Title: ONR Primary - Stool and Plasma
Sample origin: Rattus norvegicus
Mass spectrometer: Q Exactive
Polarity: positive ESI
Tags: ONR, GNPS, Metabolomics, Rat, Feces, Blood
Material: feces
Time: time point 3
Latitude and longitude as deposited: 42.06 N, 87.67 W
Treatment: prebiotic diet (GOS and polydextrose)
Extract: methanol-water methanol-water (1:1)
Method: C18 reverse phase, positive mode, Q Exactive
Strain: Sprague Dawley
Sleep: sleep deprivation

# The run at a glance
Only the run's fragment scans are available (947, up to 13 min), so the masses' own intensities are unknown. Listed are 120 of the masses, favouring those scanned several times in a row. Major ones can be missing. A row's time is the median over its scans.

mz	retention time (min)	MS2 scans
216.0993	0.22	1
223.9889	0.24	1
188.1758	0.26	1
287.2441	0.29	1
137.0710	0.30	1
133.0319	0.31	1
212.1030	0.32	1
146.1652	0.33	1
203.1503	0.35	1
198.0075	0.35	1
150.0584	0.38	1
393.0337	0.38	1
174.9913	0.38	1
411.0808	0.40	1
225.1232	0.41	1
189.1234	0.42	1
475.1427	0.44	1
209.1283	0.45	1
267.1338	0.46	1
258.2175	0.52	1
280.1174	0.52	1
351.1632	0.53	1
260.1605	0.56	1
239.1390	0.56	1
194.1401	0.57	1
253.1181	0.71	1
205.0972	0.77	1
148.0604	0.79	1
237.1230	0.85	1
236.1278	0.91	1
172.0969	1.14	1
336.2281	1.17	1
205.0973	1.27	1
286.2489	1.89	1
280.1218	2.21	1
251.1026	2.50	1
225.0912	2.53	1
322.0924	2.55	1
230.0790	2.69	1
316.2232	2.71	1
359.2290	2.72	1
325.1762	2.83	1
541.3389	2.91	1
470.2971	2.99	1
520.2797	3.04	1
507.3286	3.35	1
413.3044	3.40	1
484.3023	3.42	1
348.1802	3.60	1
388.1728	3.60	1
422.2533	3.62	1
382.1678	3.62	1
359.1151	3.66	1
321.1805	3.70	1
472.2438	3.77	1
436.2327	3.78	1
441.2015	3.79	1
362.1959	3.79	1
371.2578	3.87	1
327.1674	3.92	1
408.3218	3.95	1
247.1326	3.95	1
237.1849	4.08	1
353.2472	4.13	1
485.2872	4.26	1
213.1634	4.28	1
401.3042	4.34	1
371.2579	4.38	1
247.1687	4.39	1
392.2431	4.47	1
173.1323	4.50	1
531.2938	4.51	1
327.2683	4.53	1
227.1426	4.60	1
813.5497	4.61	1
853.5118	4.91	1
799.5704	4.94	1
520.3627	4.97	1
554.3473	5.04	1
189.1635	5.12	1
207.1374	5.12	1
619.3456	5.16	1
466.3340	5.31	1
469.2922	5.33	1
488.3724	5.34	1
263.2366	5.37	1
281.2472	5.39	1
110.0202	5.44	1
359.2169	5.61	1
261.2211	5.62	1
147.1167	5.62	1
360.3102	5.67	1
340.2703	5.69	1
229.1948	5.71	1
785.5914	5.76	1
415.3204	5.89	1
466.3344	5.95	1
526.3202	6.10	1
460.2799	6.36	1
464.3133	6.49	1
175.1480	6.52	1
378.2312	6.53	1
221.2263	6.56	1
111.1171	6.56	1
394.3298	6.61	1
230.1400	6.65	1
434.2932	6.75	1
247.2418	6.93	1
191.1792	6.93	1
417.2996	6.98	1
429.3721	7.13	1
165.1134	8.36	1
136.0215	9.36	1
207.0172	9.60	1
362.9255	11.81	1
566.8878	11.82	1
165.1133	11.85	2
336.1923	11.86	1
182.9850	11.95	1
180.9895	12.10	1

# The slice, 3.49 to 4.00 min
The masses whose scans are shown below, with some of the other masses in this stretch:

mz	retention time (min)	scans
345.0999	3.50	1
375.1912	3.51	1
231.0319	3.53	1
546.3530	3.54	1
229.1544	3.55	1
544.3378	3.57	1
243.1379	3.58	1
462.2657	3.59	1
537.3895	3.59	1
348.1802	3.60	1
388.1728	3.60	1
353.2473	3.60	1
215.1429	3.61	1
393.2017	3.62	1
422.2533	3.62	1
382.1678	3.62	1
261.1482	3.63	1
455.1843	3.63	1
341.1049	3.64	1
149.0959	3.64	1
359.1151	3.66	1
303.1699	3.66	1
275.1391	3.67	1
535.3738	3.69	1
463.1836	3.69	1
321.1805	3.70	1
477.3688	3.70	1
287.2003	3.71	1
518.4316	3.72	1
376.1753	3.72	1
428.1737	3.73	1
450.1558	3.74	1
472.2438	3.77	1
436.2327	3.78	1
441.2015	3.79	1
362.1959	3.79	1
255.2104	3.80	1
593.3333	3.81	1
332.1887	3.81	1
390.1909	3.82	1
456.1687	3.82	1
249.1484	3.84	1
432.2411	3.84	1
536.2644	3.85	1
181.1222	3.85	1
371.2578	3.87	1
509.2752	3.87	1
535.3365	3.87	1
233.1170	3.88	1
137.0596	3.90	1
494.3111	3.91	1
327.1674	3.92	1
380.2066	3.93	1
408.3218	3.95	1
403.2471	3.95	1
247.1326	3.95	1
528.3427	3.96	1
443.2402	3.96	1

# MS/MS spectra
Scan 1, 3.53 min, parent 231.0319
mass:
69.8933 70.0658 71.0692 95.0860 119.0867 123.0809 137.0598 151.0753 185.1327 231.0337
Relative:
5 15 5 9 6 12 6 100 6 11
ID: Losses from the precursor: SO3 to 151.0753. Fragments with one fitting formula: 123.0809 C8H11O+, 95.0860 C7H11+. Formula: undetermined. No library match.

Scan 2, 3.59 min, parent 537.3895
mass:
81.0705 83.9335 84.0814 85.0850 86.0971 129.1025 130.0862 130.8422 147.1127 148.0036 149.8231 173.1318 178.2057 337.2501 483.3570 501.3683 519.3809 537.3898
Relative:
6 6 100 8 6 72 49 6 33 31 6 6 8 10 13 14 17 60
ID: Likely formula C30H52N2O6 ([M+H]+, ion C30H53N2O6+).
Assigned peaks:
537.3898 C30H53N2O6+ precursor
519.3809 C30H51N2O5+ (H2O lost)
501.3683 C30H49N2O4+ (2 H2O lost)
483.3570 C30H47N2O3+ (3 H2O lost)
337.2501 C19H33N2O3+
173.1318 C13H17+
147.1127 C6H15N2O2+
130.0862 C6H12NO2+
129.1025 C6H13N2O+
86.0971 C5H12N+
84.0814 C5H10N+
81.0705 C6H9+
Chance of each structure for C30H52N2O6 [M+H]+:
0.07 Lys-bMCA, CC(CCC(=O)NC(CCCCN)C(=O)O)C1CCC2C3C(O)C(O)C4CC(O)CCC4(C)C3CCC12C (in silico)
0.05 Lys-CA, CC(CCC(=O)NC(CCCCN)C(=O)O)C1CCC2C3C(O)CC4CC(O)CCC4(C)C3CC(O)C12C
0.88 something else

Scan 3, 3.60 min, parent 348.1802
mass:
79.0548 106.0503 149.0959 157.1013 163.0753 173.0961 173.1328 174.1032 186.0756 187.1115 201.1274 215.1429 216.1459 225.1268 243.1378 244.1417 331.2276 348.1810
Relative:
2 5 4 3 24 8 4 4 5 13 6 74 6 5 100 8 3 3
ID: Tentative composition C19H26NO5+.
Assigned peaks:
348.1810 C19H26NO5+ precursor
243.1378 C16H19O2+ (C3H7NO3 lost)
225.1268 C16H17O+ (C3H9NO4 lost)
215.1429 C15H19O+ (C4H7NO4 lost)
201.1274 C14H17O+ (C5H9NO4 lost)
187.1115 C13H15O+ (C6H11NO4 lost)
186.0756 C8H12NO4+ (C11H14O lost)
173.0961 C12H13O+ (C7H13NO4 lost)
163.0753 C10H11O2+ (C9H15NO3 lost)
149.0959 C10H13O+ (C9H13NO4 lost)
106.0503 C3H8NO3+

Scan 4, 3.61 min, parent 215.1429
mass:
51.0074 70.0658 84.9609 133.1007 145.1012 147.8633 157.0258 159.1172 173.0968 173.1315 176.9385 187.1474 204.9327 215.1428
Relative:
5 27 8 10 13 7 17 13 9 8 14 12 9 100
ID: Losses from the precursor: CO to 187.1474, C2H2O to 173.1315, C3H6 to 173.0968. Fragments with one fitting formula: 159.1172 C12H15+, 145.1012 C11H13+, 133.1007 C10H13+. Formula: undetermined. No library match.

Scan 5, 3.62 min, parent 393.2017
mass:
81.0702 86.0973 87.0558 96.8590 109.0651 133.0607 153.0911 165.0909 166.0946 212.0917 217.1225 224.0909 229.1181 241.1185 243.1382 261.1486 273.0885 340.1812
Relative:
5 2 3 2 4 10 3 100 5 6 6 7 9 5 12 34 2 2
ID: Likely formula C20H28N2O6 ([M+H]+, ion C20H29N2O6+).
Assigned peaks:
261.1486 C16H21O3+ (C4H8N2O3 lost)
243.1382 C16H19O2+ (C4H10N2O4 lost)
241.1185 C11H17N2O4+ (C9H12O2 lost)
229.1181 C10H17N2O4+ (C10H12O2 lost)
217.1225 C14H17O2+ (C6H12N2O4 lost)
212.0917 C10H14NO4+ (C10H15NO2 lost)
165.0909 C10H13O2+
133.0607 C4H9N2O3+
109.0651 C7H9O+
81.0702 C6H9+
Chance of each structure for C20H28N2O6 [M+H]+:
0.18 Cc1c(C)c2c(c(C)c1O)CCC(C)(CCC(=O)NC(CC(N)=O)C(=O)O)O2 (in silico)
0.82 something else

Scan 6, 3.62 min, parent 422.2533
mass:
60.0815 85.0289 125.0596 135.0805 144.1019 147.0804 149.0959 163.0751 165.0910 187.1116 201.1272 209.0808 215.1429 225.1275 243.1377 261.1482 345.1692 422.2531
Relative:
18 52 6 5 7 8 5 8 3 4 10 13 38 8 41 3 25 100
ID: Composition C23H36NO6+; not identified further.
Assigned peaks:
422.2531 C23H36NO6+ precursor
345.1692 C20H25O5+
261.1482 C16H21O3+ (C7H15NO3 lost)
243.1377 C16H19O2+ (C7H17NO4 lost)
225.1275 C16H17O+
215.1429 C15H19O+
209.0808 C11H13O4+
201.1272 C14H17O+
187.1116 C13H15O+
165.0910 C10H13O2+
163.0751 C10H11O2+
149.0959 C10H13O+
147.0804 C10H11O+
144.1019 C7H14NO2+
135.0805 C9H11O+
125.0596 C7H9O2+
85.0289 C4H5O2+
60.0815 C3H10N+

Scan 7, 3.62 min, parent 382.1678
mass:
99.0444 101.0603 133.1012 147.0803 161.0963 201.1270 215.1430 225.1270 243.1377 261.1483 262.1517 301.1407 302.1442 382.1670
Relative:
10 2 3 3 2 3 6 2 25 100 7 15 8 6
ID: Tentative composition C19H28NO5S+.
Assigned peaks:
382.1670 C19H28NO5S+ precursor
261.1483 C16H21O3+ (C3H7NO2S lost)
243.1377 C16H19O2+ (C3H9NO3S lost)
215.1430 C15H19O+ (C4H9NO4S lost)
99.0444 C5H7O2+

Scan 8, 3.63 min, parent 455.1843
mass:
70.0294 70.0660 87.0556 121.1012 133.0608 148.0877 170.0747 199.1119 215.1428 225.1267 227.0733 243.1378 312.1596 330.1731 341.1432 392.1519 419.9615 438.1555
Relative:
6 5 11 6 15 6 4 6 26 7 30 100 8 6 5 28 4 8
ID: Tentative formulas, best first: C21H31N2O7S+ 0.67; C24H28ClN4O3+ 0.31. Assuming C21H31N2O7S+: assigned ions: 392.1519 C20H26NO5S+, 341.1432 C17H25O5S+, 330.1731 C16H28NO4S+, 312.1596 C19H22NO3+, 243.1378 C16H19O2+, 227.0733 C11H15O3S+, 215.1428 C15H19O+, 199.1119 C14H15O+, 133.0608 C4H9N2O3+, 121.1012 C9H13+, 87.0556 C3H7N2O+, 70.0660 C4H8N+, 70.0294 C3H4NO+. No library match.

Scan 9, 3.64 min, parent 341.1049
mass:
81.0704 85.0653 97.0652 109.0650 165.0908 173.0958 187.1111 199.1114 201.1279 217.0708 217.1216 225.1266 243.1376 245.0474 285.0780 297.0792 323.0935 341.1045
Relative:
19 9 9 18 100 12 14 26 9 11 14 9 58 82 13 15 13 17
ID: Composition C16H21O6S+; not identified further.
Assigned peaks:
341.1045 C16H21O6S+ precursor
297.0792 C14H17O5S+ (C2H4O lost)
245.0474 C10H13O5S+ (C6H8O lost)
243.1376 C16H19O2+ (H2O4S lost)
217.1216 C14H17O2+ (C2H4O4S lost)
217.0708 C9H13O6+ (C7H8S lost)
201.1279 C14H17O+ (C2H4O5S lost)
199.1114 C14H15O+ (C2H6O5S lost)
187.1111 C13H15O+ (C3H6O5S lost)
173.0958 C12H13O+ (C4H8O5S lost)
165.0908 C10H13O2+ (C6H8O4S lost)
109.0650 C7H9O+
97.0652 C6H9O+
85.0653 C5H9O+
81.0704 C6H9+
Chance of each structure:
0.09 Cc1c(C)c2c(c(C)c1OS(=O)(=O)O)CCC(C)(C=CC=O)O2 as [M+H]+ (in silico)
0.08 Cc1c(C)c2c(c(C)c1OS(=O)(=O)O)CCC(C)(CCC(=O)O)O2 as [M+H-H2O]+
0.83 something else

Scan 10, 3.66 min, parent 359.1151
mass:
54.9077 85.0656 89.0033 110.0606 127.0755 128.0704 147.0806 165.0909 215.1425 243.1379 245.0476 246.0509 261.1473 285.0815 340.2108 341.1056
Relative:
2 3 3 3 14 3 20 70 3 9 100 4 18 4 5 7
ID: Tentatively Cc1c(C)c2c(c(C)c1OS(=O)(=O)O)CCC(C)(CCC(=O)O)O2 (C16H22O7S, [M+H]+).
Assigned peaks:
341.1056 C16H21O6S+ (H2O lost)
245.0476 C10H13O5S+ (C6H10O2 lost)
165.0909 C10H13O2+ (C6H10O5S lost)
147.0806 C10H11O+
127.0755 C7H11O2+
Chance of each structure for C16H22O7S [M+H]+:
0.60 Cc1c(C)c2c(c(C)c1OS(=O)(=O)O)CCC(C)(CCC(=O)O)O2
0.08 Cc1c(C)c(OS(=O)(=O)O)c(C)c(CCC2(C)CCC(=O)O2)c1O
0.32 something else

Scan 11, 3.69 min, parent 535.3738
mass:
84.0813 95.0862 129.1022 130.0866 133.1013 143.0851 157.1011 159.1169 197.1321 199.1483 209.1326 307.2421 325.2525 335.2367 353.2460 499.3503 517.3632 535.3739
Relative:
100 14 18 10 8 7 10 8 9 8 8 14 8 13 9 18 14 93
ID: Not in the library, but it fragments like Lys-bMCA (CC(CCC(=O)NC(CCCCN)C(=O)O)C1CCC2C3C(O)C(O)C4CC(O)CCC4(C)C3CCC12C) offset by -2.0157 = -H2. Ion C30H51N2O6+, neutral C30H50N2O6. The scaffold is a hypothesis.
Assigned peaks:
535.3739 C30H51N2O6+ precursor
517.3632 C30H49N2O5+ (H2O lost)
209.1326 C16H17+
199.1483 C15H19+
197.1321 C15H17+
159.1169 C12H15+
157.1011 C12H13+
143.0851 C11H11+
133.1013 C10H13+
130.0866 C6H12NO2+
129.1022 C6H13N2O+
95.0862 C7H11+
84.0813 C5H10N+

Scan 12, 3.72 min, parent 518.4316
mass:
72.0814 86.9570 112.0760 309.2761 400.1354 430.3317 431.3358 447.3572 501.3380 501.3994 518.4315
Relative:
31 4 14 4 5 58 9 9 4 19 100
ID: Likely formula C31H55N3O3 ([M+H]+, ion C31H56N3O3+). Likely class: Steroids and steroid derivatives.
Assigned peaks:
518.4315 C31H56N3O3+ precursor
447.3572 C27H47N2O3+ (C4H9N lost)
430.3317 C27H44NO3+ (C4H12N2 lost)
112.0760 C6H10NO+
72.0814 C4H10N+

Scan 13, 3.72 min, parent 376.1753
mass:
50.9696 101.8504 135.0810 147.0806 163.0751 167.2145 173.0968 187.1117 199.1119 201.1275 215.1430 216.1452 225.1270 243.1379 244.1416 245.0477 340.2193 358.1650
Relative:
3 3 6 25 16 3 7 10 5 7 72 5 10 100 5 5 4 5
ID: Composition C20H26NO6+; not identified further.
Assigned peaks:
358.1650 C20H24NO5+ (H2O lost)
243.1379 C16H19O2+ (C4H7NO4 lost)
225.1270 C16H17O+ (C4H9NO5 lost)
215.1430 C15H19O+ (C5H7NO5 lost)
201.1275 C14H17O+ (C6H9NO5 lost)
199.1119 C14H15O+ (C6H11NO5 lost)
187.1117 C13H15O+ (C7H11NO5 lost)
173.0968 C12H13O+
163.0751 C10H11O2+
147.0806 C10H11O+
135.0810 C9H11O+

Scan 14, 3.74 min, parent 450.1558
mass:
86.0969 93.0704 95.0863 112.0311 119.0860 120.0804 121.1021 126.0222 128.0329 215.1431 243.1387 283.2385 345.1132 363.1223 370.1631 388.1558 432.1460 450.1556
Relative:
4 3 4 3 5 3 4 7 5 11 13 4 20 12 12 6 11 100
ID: Losses from the precursor: H2O to 432.1460. Fragments with one fitting formula: 120.0804 C8H10N+, 119.0860 C9H11+, 95.0863 C7H11+, 93.0704 C7H9+, 86.0969 C5H12N+. Commonly read as 86.0969 (leucine or isoleucine immonium), though other structures fit. Formula: undetermined. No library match.

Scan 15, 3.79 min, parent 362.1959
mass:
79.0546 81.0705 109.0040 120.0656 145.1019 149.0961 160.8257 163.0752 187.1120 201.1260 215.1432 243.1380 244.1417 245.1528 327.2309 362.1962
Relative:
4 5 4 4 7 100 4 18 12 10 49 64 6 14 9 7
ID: Tentative composition C20H28NO5+.
Assigned peaks:
362.1962 C20H28NO5+ precursor
245.1528 C16H21O2+ (C4H7NO3 lost)
243.1380 C16H19O2+ (C4H9NO3 lost)
215.1432 C15H19O+ (C5H9NO4 lost)
187.1120 C13H15O+ (C7H13NO4 lost)
163.0752 C10H11O2+ (C10H17NO3 lost)
149.0961 C10H13O+
145.1019 C11H13+
120.0656 C4H10NO3+
81.0705 C6H9+

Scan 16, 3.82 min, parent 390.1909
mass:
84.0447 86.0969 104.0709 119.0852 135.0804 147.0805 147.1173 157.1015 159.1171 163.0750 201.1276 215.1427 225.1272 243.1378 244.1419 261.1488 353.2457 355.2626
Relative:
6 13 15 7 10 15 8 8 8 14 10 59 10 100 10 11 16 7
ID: Composition C21H28NO6+; not identified further.
Assigned peaks:
261.1488 C16H21O3+ (C5H7NO3 lost)
243.1378 C16H19O2+ (C5H9NO4 lost)
225.1272 C16H17O+ (C5H11NO5 lost)
215.1427 C15H19O+ (C6H9NO5 lost)
201.1276 C14H17O+ (C7H11NO5 lost)
163.0750 C10H11O2+
159.1171 C12H15+
157.1015 C12H13+
147.1173 C11H15+
147.0805 C10H11O+
135.0804 C9H11O+
119.0852 C9H11+
104.0709 C4H10NO2+
86.0969 C5H12N+
84.0447 C4H6NO+
Chance of each structure for C21H27NO6 [M+H]+:
0.25 Epolactaene, CC=C(C=C(C)C=CCCC=C(C)C(=O)C12OC1C(C)(O)N=C2O)C(=O)OC
0.75 something else

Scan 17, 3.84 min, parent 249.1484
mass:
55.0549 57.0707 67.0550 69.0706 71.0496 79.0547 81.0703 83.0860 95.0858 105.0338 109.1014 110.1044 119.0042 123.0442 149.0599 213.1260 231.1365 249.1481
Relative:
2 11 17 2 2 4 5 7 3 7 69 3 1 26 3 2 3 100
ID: Tentative composition C15H21O3+.
Assigned peaks:
249.1481 C15H21O3+ precursor
123.0442 C7H7O2+ (C8H14O lost)
109.1014 C8H13+ (C7H8O3 lost)
105.0338 C7H5O+ (C8H16O2 lost)
83.0860 C6H11+ (C9H10O3 lost)
81.0703 C6H9+ (C9H12O3 lost)
79.0547 C6H7+ (C9H14O3 lost)
67.0550 C5H7+ (C10H14O3 lost)
57.0707 C4H9+ (C11H12O3 lost)

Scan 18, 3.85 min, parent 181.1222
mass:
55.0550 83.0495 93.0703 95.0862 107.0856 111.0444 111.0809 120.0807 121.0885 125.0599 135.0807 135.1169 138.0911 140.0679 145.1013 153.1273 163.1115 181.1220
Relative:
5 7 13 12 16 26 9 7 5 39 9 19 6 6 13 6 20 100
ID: Level 3: C11H16O2 | [M+H]+ | Dihydroactinidiolide or isomer | C1=C2C(C)(C)CCCC2(C)OC1=O.
Assigned peaks:
181.1220 C11H17O2+ precursor
163.1115 C11H15O+ (H2O lost)
153.1273 C10H17O+ (CO lost)
145.1013 C11H13+ (2 H2O lost)
135.1169 C10H15+ (CH2O2 lost)
125.0599 C7H9O2+ (C4H8 lost)
111.0444 C6H7O2+ (C5H10 lost)
107.0856 C8H11+ (C3H6O2 lost)
95.0862 C7H11+ (C4H6O2 lost)
93.0703 C7H9+ (C4H8O2 lost)
55.0550 C4H7+ (C7H10O2 lost)

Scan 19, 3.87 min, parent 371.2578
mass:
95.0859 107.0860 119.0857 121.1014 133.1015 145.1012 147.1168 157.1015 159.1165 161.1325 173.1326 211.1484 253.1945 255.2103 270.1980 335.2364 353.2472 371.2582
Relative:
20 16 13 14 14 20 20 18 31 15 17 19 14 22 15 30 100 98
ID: Composition C24H35O3+; not identified further. Likely class: Steroids and steroid derivatives.
Assigned peaks:
371.2582 C24H35O3+ precursor
353.2472 C24H33O2+ (H2O lost)
335.2364 C24H31O+ (2 H2O lost)
270.1980 C19H26O+•
255.2103 C19H27+ (C5H8O3 lost)
253.1945 C19H25+ (C5H10O3 lost)
211.1484 C16H19+ (C8H16O3 lost)
173.1326 C13H17+ (C11H18O3 lost)
161.1325 C12H17+
159.1165 C12H15+
157.1015 C12H13+
147.1168 C11H15+
145.1012 C11H13+
133.1015 C10H13+
121.1014 C9H13+
119.0857 C9H11+
107.0860 C8H11+
95.0859 C7H11+

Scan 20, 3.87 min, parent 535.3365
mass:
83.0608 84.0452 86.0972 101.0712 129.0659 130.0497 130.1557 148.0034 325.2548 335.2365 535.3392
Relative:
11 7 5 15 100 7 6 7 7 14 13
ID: Tentative composition C29H47N2O7+.
Assigned peaks:
535.3392 C29H47N2O7+ precursor
130.0497 C5H8NO3+
129.0659 C5H9N2O2+
101.0712 C4H9N2O+
86.0972 C5H12N+
84.0452 C4H6NO+
83.0608 C4H7N2+

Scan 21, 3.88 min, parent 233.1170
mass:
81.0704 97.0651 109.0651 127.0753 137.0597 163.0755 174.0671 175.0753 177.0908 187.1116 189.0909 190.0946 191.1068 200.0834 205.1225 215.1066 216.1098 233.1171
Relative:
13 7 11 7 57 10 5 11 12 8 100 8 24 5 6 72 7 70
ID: Composition C14H17O3+; not identified further.
Assigned peaks:
233.1171 C14H17O3+ precursor
215.1066 C14H15O2+ (H2O lost)
205.1225 C13H17O2+ (CO lost)
191.1068 C12H15O2+ (C2H2O lost)
189.0909 C12H13O2+ (C2H4O lost)
187.1116 C13H15O+ (CH2O2 lost)
177.0908 C11H13O2+ (C3H4O lost)
175.0753 C11H11O2+ (C3H6O lost)
163.0755 C10H11O2+ (C4H6O lost)
137.0597 C8H9O2+ (C6H8O lost)
127.0753 C7H11O2+ (C7H6O lost)
109.0651 C7H9O+ (C7H8O2 lost)
97.0651 C6H9O+ (C8H8O2 lost)
81.0704 C6H9+ (C8H8O3 lost)

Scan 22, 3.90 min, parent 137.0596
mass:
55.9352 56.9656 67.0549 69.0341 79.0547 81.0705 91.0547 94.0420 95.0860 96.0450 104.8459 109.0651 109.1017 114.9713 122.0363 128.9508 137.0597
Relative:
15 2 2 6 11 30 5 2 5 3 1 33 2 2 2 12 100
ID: Composition C8H9O2+; not identified further.
Assigned peaks:
137.0597 C8H9O2+ precursor
109.0651 C7H9O+ (CO lost)
91.0547 C7H7+ (CH2O2 lost)
81.0705 C6H9+ (C2O2 lost)
79.0547 C6H7+ (C2H2O2 lost)
69.0341 C4H5O+ (C4H4O lost)
67.0549 C5H7+ (C3H2O2 lost)

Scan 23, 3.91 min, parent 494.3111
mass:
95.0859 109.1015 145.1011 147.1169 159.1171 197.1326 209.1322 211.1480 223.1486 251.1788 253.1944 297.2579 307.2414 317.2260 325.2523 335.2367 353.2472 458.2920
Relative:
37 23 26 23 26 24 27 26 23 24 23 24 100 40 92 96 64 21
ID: Likely formula C27H43NO7 ([M+H]+, ion C27H44NO7+). Likely class: Steroids and steroid derivatives.
Assigned peaks:
458.2920 C27H40NO5+ (2 H2O lost)
353.2472 C24H33O2+
335.2367 C24H31O+
325.2523 C23H33O+ (C4H11NO6 lost)
317.2260 C24H29+
297.2579 C22H33+ (C5H11NO7 lost)
253.1944 C19H25+
251.1788 C19H23+
223.1486 C17H19+
211.1480 C16H19+
209.1322 C16H17+
197.1326 C15H17+
159.1171 C12H15+
147.1169 C11H15+
145.1011 C11H13+
109.1015 C8H13+
95.0859 C7H11+
Chance of each structure for C27H43NO7 [M+H]+:
0.15 CC(=CCC(=O)NC(CO)C(=O)O)C1CCC2C3C(O)C(O)C4CC(O)CCC4(C)C3CCC12C (in silico)
0.85 something else

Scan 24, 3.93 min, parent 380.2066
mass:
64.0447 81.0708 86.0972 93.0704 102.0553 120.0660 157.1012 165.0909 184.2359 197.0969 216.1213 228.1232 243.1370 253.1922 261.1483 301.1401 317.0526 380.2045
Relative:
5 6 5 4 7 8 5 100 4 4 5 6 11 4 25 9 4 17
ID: Tentative composition C20H30NO6+.
Assigned peaks:
380.2045 C20H30NO6+ precursor
261.1483 C16H21O3+ (C4H9NO3 lost)
228.1232 C11H18NO4+ (C9H12O2 lost)
197.0969 C14H13O+
165.0909 C10H13O2+
157.1012 C12H13+
120.0660 C4H10NO3+
102.0553 C4H8NO2+
93.0704 C7H9+
86.0972 C5H12N+
81.0708 C6H9+

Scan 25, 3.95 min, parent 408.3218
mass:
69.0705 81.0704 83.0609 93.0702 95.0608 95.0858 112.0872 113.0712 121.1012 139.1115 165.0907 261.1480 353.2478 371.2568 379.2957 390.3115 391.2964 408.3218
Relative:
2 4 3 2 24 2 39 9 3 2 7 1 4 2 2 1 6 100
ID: Likely formula C23H41N3O3 ([M+H]+, ion C23H42N3O3+). Likely class: Fatty Acyls.
Assigned peaks:
408.3218 C23H42N3O3+ precursor
391.2964 C23H39N2O3+ (NH3 lost)
379.2957 C22H39N2O3+ (CH3N lost)
165.0907 C10H13O2+
139.1115 C9H15O+
121.1012 C9H13+
113.0712 C5H9N2O+
112.0872 C5H10N3+
95.0858 C7H11+
95.0608 C5H7N2+
93.0702 C7H9+
83.0609 C4H7N2+
81.0704 C6H9+
69.0705 C5H9+
Chance of each structure for C23H41N3O3 [M+H]+:
0.11 O=C(O)CCCCCCCCCCCCCCCCC(=O)NCCc1cnc[nH]1 (in silico)
0.09 CCCCCCCCCCCCCCCCC(=O)NC(Cc1ncc[nH]1)C(=O)O
0.03 2-(heptadecanoylamino)-3-(1H-imidazol-5-yl)propanoic acid, CCCCCCCCCCCCCCCCC(=O)NC(Cc1cnc[nH]1)C(=O)O (in silico)
0.77 something else

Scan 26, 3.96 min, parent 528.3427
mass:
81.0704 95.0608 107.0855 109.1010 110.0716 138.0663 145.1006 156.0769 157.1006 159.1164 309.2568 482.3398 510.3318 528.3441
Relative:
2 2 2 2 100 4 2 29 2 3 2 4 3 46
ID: Composition C30H46N3O5+; not identified further.
Assigned peaks:
528.3441 C30H46N3O5+ precursor
156.0769 C6H10N3O2+
110.0716 C5H8N3+

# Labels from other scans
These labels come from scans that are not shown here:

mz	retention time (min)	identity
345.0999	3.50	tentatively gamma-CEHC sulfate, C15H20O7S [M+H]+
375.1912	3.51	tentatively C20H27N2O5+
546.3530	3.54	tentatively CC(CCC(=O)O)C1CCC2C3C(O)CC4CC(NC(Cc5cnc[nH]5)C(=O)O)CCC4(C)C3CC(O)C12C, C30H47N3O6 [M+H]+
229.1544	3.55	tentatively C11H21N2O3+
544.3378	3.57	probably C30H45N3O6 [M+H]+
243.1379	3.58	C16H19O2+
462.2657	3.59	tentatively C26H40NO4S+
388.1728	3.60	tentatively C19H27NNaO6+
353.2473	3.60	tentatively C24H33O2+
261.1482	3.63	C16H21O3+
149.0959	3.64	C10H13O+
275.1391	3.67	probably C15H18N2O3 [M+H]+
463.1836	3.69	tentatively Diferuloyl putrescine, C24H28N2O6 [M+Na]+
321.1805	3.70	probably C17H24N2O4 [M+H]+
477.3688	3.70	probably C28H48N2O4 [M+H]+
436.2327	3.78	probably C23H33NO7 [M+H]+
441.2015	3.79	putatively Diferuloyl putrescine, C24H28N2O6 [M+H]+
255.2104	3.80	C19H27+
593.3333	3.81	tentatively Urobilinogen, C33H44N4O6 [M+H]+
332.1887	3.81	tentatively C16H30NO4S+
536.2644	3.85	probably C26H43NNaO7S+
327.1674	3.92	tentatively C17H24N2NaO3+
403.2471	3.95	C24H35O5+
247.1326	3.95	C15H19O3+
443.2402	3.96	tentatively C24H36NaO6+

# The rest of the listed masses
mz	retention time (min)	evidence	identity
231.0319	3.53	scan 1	unlabelled
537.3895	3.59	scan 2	probably C30H52N2O6 [M+H]+
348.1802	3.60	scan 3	tentatively C19H26NO5+
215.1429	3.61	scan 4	unlabelled
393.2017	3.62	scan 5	probably C20H28N2O6 [M+H]+
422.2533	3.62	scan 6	C23H36NO6+
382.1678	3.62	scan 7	tentatively C19H28NO5S+
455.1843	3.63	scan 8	unlabelled
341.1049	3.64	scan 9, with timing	probably [M+H-H2O]+ of the molecule that gives 359.1151 (C16H22O7S)
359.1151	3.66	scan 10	tentatively Cc1c(C)c2c(c(C)c1OS(=O)(=O)O)CCC(C)(CCC(=O)O)O2, C16H22O7S [M+H]+
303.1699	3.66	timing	probably [M+H-H2O]+ of the molecule that gives 321.1805 (C17H24N2O4)
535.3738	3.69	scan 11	C30H51N2O6+
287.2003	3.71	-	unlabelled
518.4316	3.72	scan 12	probably C31H55N3O3 [M+H]+
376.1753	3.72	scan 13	C20H26NO6+
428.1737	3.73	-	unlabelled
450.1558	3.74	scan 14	unlabelled
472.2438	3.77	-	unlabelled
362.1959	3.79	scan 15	tentatively C20H28NO5+
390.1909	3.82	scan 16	C21H28NO6+
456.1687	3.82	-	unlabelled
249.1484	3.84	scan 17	tentatively C15H21O3+
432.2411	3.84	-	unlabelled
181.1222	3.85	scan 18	tentatively Dihydroactinidiolide or an isomer, C11H16O2 [M+H]+
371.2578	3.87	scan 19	C24H35O3+
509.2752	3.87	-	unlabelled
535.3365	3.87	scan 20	tentatively C29H47N2O7+
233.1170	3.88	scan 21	C14H17O3+
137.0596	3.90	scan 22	C8H9O2+
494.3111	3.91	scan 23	probably C27H43NO7 [M+H]+
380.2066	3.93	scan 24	tentatively C20H30NO6+
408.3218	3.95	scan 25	probably C23H41N3O3 [M+H]+
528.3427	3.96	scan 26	C30H46N3O5+

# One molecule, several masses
- At 3.66 min, 2 masses probably come from one molecule, tentatively Cc1c(C)c2c(c(C)c1OS(=O)(=O)O)CCC(C)(CCC(=O)O)O2 (C16H22O7S): 359.1151 [M+H]+ and 341.1049 [M+H-H2O]+.
- At 3.70 min, 2 masses probably come from one molecule, C17H24N2O4: 321.1805 [M+H]+ and 303.1699 [M+H-H2O]+.